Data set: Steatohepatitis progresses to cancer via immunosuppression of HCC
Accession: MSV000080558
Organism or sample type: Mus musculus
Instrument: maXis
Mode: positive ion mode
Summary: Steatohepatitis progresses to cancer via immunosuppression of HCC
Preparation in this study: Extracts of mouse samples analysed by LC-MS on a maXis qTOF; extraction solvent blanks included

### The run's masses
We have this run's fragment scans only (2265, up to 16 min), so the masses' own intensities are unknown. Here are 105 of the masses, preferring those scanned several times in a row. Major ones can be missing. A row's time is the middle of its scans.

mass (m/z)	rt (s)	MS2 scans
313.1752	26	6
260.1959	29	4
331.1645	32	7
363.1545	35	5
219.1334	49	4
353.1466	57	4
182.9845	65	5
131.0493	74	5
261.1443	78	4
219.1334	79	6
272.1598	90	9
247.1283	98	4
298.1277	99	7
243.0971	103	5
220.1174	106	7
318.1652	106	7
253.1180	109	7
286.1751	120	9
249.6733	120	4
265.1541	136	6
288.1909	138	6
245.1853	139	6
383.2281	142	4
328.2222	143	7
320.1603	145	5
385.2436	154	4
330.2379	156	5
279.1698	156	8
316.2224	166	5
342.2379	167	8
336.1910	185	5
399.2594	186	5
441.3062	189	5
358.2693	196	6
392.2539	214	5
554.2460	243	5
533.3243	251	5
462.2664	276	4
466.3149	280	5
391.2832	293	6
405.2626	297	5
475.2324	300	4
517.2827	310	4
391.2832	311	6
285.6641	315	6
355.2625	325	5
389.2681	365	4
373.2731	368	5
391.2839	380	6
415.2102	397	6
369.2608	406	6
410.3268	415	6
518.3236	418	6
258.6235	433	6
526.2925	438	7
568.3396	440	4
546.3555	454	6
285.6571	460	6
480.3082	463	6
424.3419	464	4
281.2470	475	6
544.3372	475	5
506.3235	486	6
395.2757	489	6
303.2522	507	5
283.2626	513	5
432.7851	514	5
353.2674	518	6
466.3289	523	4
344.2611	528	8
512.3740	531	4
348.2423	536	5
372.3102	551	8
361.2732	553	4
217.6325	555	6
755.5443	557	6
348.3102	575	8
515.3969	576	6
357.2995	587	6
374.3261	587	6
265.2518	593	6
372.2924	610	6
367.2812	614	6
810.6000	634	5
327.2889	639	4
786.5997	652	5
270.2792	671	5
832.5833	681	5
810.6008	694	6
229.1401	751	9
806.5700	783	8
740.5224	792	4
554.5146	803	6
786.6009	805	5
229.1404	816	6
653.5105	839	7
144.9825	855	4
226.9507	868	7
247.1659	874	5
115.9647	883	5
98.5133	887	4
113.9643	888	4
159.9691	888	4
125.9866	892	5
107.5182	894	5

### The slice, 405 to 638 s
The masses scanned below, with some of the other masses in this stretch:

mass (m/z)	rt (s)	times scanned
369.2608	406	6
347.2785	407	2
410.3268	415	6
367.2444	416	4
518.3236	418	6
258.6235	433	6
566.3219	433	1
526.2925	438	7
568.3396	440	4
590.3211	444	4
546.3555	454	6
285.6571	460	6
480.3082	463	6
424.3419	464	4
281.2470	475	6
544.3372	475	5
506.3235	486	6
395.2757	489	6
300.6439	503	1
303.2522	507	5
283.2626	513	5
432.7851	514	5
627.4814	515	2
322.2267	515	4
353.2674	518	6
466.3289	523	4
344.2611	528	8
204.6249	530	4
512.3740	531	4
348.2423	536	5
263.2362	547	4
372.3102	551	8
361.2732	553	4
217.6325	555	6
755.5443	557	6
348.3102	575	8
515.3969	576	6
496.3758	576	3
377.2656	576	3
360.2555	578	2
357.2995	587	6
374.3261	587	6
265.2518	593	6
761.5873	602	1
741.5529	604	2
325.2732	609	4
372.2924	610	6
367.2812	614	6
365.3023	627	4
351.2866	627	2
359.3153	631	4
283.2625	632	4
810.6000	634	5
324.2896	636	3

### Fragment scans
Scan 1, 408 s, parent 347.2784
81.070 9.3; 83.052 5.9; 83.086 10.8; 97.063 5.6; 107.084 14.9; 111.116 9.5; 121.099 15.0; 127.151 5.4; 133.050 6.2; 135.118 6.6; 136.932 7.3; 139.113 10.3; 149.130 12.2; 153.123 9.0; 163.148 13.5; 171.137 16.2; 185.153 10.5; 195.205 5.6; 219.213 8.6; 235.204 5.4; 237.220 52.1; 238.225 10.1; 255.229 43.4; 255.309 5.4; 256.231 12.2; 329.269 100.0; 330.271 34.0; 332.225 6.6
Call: Tentatively the lipid MG 16:0;O (C19H38O5, [M+H]+).

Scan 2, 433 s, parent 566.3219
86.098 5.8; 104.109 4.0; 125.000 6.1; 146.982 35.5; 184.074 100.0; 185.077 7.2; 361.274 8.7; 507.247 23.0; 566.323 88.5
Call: Ion formula C28H50NNaO7P+; adduct and structure open. (p = 1.00). Likely class: Glycerophospholipids.
Peak formulas, by exact mass: 566.323 precursor; 507.247 C25H41NaO7P+; 361.274 C23H37O3+; 146.982 C2H5NaO4P+

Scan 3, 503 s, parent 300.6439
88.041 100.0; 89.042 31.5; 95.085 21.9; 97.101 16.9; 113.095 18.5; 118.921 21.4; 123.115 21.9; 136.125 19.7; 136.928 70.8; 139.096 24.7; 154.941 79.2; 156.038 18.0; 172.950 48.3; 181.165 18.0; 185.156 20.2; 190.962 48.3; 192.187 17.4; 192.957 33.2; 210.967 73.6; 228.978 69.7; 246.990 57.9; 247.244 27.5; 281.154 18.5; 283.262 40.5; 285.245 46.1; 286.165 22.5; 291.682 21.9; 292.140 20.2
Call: Small ions: 97.101 C7H13+, 95.085 C7H11+.

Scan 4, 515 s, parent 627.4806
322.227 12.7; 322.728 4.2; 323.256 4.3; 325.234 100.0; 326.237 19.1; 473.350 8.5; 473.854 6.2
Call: Ion formula C34H68NaO8+; adduct and structure open. (p = 0.99). Likely class: Glycerolipids.
Peak formulas, by exact mass: 473.350 C26H49O7+; 325.234 C17H34NaO4+; 323.256 C18H36NaO3+

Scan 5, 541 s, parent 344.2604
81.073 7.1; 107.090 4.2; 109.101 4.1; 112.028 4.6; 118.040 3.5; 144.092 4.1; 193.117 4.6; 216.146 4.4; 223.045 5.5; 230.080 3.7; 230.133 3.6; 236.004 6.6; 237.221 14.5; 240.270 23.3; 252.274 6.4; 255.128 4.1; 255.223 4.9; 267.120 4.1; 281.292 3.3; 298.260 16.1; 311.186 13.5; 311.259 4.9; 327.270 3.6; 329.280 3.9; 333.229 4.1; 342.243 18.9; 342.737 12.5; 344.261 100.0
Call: Small ions: 118.040 C6H4N3+, 109.101 C8H13+.

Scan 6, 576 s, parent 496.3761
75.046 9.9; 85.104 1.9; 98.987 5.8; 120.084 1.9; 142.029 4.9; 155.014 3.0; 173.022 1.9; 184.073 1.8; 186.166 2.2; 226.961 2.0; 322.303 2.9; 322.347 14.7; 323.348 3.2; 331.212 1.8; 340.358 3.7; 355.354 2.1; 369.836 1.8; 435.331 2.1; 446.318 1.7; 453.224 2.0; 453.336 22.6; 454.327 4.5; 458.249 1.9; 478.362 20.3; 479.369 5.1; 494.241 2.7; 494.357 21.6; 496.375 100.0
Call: Ion formula C25H55NO6P+; adduct and structure open. This scan alone may not settle the call.

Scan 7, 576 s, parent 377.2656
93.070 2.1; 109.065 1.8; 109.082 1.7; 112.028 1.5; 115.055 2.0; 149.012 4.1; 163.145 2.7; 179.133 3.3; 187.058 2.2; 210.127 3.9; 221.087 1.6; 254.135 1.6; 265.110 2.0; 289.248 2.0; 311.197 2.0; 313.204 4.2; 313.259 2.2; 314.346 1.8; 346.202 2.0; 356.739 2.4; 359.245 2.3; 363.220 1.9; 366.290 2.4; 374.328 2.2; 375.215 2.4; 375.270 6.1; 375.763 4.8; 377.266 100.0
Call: Small ions: 109.065 C7H9O+, 93.070 C7H9+.

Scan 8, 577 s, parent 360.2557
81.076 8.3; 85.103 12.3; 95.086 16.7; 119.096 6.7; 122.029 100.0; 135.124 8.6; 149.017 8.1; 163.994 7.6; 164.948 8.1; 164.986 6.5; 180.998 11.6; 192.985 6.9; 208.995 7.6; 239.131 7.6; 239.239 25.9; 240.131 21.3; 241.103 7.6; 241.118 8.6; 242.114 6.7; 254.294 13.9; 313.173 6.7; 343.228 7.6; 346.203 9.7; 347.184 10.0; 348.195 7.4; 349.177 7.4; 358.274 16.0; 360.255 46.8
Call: Tentative composition C19H38NO3S+. Some main peaks are unassigned, so the spectrum may be mixed.

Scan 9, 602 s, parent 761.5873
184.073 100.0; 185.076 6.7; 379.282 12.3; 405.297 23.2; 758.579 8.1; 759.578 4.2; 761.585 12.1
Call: Probably PC 34:1, C42H82NO8P, as [M+H]+. The selected precursor is its M+1 isotope peak. (p = 0.87)

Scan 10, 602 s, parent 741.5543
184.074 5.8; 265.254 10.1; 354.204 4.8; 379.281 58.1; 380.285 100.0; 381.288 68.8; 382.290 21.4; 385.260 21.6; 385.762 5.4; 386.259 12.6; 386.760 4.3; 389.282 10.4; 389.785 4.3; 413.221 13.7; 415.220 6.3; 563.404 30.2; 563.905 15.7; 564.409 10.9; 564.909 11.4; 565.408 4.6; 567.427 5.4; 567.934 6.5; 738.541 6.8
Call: Tentative composition C41H78N2O7P+. This ion alone may not settle the call. (p = 0.63).
Peak formulas, by exact mass: 413.221 C20H34N2O5P+; 381.288 C18H42N2O4P+; 354.204 C15H33NO6P+; 265.254 C18H33O+; 184.074 C5H15NO4P+

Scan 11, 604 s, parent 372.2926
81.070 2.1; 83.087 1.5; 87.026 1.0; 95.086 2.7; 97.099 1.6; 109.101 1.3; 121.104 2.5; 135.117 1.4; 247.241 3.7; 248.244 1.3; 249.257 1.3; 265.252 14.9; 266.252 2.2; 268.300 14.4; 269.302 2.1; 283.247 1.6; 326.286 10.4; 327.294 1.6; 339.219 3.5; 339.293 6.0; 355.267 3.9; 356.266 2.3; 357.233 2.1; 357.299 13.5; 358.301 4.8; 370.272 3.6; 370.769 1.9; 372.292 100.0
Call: Ion formula C21H42NO2S+; adduct and structure open. This scan alone may not settle the call.

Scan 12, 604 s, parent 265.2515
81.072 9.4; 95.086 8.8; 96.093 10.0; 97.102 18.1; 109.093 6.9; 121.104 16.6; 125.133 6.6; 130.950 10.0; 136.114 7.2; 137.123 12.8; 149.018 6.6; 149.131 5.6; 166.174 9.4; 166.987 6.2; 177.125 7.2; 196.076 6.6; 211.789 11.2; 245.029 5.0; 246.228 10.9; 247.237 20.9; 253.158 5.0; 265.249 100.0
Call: Small ions: 125.133 C9H17+, 95.086 C7H11+.

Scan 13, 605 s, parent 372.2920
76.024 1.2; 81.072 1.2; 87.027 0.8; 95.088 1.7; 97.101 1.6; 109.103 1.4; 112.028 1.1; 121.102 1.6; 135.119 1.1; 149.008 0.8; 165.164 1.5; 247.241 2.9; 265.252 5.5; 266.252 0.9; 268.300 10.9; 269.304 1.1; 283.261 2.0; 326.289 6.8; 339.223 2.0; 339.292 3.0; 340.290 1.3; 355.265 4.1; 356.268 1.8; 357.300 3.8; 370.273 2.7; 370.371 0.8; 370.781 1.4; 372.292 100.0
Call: Likely formula C21H41NO2S ([M+H]+, ion C21H42NO2S+).

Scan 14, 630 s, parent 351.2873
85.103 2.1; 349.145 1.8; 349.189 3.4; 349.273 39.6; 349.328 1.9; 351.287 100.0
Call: Tentative composition C20H40NaO3+. This ion alone may not settle the call.

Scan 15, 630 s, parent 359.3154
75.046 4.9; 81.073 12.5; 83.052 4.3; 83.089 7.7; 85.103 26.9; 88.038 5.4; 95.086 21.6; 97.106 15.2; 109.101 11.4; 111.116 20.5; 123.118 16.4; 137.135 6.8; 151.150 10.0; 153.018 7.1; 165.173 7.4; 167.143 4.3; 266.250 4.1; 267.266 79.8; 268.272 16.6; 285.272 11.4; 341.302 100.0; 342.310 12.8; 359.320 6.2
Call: Ion formula C21H43O4+; adduct and structure open. This scan alone may not settle the call.

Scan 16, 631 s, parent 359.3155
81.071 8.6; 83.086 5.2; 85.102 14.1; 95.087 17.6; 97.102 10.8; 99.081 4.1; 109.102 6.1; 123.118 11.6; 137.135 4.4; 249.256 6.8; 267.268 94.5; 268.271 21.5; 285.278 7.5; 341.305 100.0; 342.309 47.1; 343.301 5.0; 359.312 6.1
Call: Tentatively the lipid MG 18:0 (C21H42O4, [M+H]+). This scan alone may not settle the call. (p = 0.51).
Peak formulas, by exact mass: 359.312 precursor; 341.305 C21H41O3+; 285.278 C18H37O2+; 267.268 C18H35O+; 123.118 C9H15+; 109.102 C8H13+; 99.081 C6H11O+; 83.086 C6H11+

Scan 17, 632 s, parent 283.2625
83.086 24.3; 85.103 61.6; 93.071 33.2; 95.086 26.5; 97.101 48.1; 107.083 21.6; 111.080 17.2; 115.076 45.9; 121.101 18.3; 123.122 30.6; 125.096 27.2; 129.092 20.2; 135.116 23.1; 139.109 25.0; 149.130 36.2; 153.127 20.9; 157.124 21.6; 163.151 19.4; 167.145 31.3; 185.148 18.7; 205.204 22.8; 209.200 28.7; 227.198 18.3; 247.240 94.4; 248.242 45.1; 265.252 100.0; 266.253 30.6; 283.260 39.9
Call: Ion formula C18H35O2+; adduct and structure open.

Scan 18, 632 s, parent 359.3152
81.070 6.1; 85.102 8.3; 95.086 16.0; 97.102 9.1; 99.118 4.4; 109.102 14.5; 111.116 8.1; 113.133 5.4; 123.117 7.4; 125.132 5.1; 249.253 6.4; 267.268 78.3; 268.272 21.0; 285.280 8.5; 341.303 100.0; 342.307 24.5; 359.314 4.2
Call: Ion formula C21H43O4+; adduct and structure open. This scan alone may not settle the call.

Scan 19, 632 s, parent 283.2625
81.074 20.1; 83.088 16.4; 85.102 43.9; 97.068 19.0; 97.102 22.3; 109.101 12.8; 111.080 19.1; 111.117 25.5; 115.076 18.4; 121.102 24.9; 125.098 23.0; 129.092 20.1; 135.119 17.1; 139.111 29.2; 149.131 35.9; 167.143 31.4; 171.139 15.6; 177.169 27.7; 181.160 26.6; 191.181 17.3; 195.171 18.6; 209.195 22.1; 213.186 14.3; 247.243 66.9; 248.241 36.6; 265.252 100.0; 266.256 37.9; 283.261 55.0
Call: Tentative formulas, best first: C18H35O2+ 0.91. Top candidate: [M+H]+ of C18H34O2. Under C18H35O2+: fragments: 265.252 C18H33O+, 247.243 C18H31+, 213.186 C13H25O2+, 171.139 C10H19O2+, 167.143 C11H19O+, 129.092 C7H13O2+, 121.102 C9H13+, 115.076 C6H11O2+, 111.117 C8H15+, 111.080 C7H11O+, 109.101 C8H13+, 85.102 C6H13+. Losses from the precursor: H2O to 265.252, 2 H2O to 247.243.

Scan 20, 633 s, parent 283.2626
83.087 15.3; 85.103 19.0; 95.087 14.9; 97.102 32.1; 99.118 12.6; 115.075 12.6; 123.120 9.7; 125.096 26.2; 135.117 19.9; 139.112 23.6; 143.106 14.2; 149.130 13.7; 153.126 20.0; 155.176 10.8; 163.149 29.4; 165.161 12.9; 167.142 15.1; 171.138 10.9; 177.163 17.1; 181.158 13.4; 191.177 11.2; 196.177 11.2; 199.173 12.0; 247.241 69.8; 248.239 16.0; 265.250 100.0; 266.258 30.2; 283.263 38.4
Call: Ion formula C18H35O2+; adduct and structure open.

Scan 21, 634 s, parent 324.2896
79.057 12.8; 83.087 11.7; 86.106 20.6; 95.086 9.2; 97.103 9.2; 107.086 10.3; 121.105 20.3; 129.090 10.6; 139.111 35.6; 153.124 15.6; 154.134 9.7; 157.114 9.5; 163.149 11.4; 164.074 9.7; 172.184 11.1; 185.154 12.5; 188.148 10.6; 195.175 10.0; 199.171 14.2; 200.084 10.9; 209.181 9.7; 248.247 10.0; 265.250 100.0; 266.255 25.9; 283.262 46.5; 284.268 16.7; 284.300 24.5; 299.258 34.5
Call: Tentative composition C20H38NO2+.

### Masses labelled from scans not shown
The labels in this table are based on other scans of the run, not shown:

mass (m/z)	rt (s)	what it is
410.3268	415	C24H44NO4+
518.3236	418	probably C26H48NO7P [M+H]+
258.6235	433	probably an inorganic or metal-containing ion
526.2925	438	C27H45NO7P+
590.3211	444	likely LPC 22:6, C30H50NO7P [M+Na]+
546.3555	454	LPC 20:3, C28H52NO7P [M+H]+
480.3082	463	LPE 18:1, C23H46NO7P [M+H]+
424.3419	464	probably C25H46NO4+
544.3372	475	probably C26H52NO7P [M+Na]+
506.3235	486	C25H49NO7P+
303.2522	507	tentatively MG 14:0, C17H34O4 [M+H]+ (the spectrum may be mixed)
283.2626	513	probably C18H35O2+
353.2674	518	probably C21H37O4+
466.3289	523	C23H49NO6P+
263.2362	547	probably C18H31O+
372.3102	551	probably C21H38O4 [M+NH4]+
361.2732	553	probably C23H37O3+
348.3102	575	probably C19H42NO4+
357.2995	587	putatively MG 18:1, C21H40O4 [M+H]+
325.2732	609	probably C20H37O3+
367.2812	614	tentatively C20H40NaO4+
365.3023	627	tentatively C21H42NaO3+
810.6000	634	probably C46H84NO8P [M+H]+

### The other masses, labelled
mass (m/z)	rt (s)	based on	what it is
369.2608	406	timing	probably [M+Na]+ of the molecule that gives 347.2785 (tentatively MG 16:0;O)
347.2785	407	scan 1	tentatively MG 16:0;O, C19H38O5 [M+H]+
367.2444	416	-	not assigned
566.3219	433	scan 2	C28H50NNaO7P+
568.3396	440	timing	probably [M+H]+ of the molecule that gives 590.3211 (likely LPC 22:6)
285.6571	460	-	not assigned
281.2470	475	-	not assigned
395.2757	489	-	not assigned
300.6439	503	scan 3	not assigned
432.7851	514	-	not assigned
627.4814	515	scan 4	C34H68NaO8+
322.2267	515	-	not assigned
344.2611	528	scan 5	not assigned
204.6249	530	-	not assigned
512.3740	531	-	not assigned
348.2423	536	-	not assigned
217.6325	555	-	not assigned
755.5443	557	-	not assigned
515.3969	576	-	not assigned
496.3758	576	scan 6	probably C25H55NO6P+
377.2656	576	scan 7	not assigned
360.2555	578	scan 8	tentatively C19H38NO3S+ (the spectrum may be mixed)
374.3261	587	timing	probably [M+NH4]+ of the molecule that gives 357.2995 (putatively MG 18:1)
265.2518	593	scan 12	not assigned
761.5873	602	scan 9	perhaps an isotope peak of C42H83NO8P+
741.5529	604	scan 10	tentatively C41H78N2O7P+
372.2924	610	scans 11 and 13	probably C21H41NO2S [M+H]+
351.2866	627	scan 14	tentatively C20H40NaO3+
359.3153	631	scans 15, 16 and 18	tentatively MG 18:0, C21H42O4 [M+H]+
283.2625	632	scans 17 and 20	probably C18H35O2+
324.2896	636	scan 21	tentatively C20H38NO2+

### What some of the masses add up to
- At 407 s, 2 masses probably come from one molecule, tentatively MG 16:0;O (C19H38O5): 347.2785 [M+H]+ and 369.2608 [M+Na]+.
- At 444 s, 2 masses probably come from one molecule, likely LPC 22:6 (C30H50NO7P): 590.3211 [M+Na]+ and 568.3396 [M+H]+.
- At 587 s, 2 masses probably come from one molecule, putatively MG 18:1 (C21H40O4): 357.2995 [M+H]+ and 374.3261 [M+NH4]+.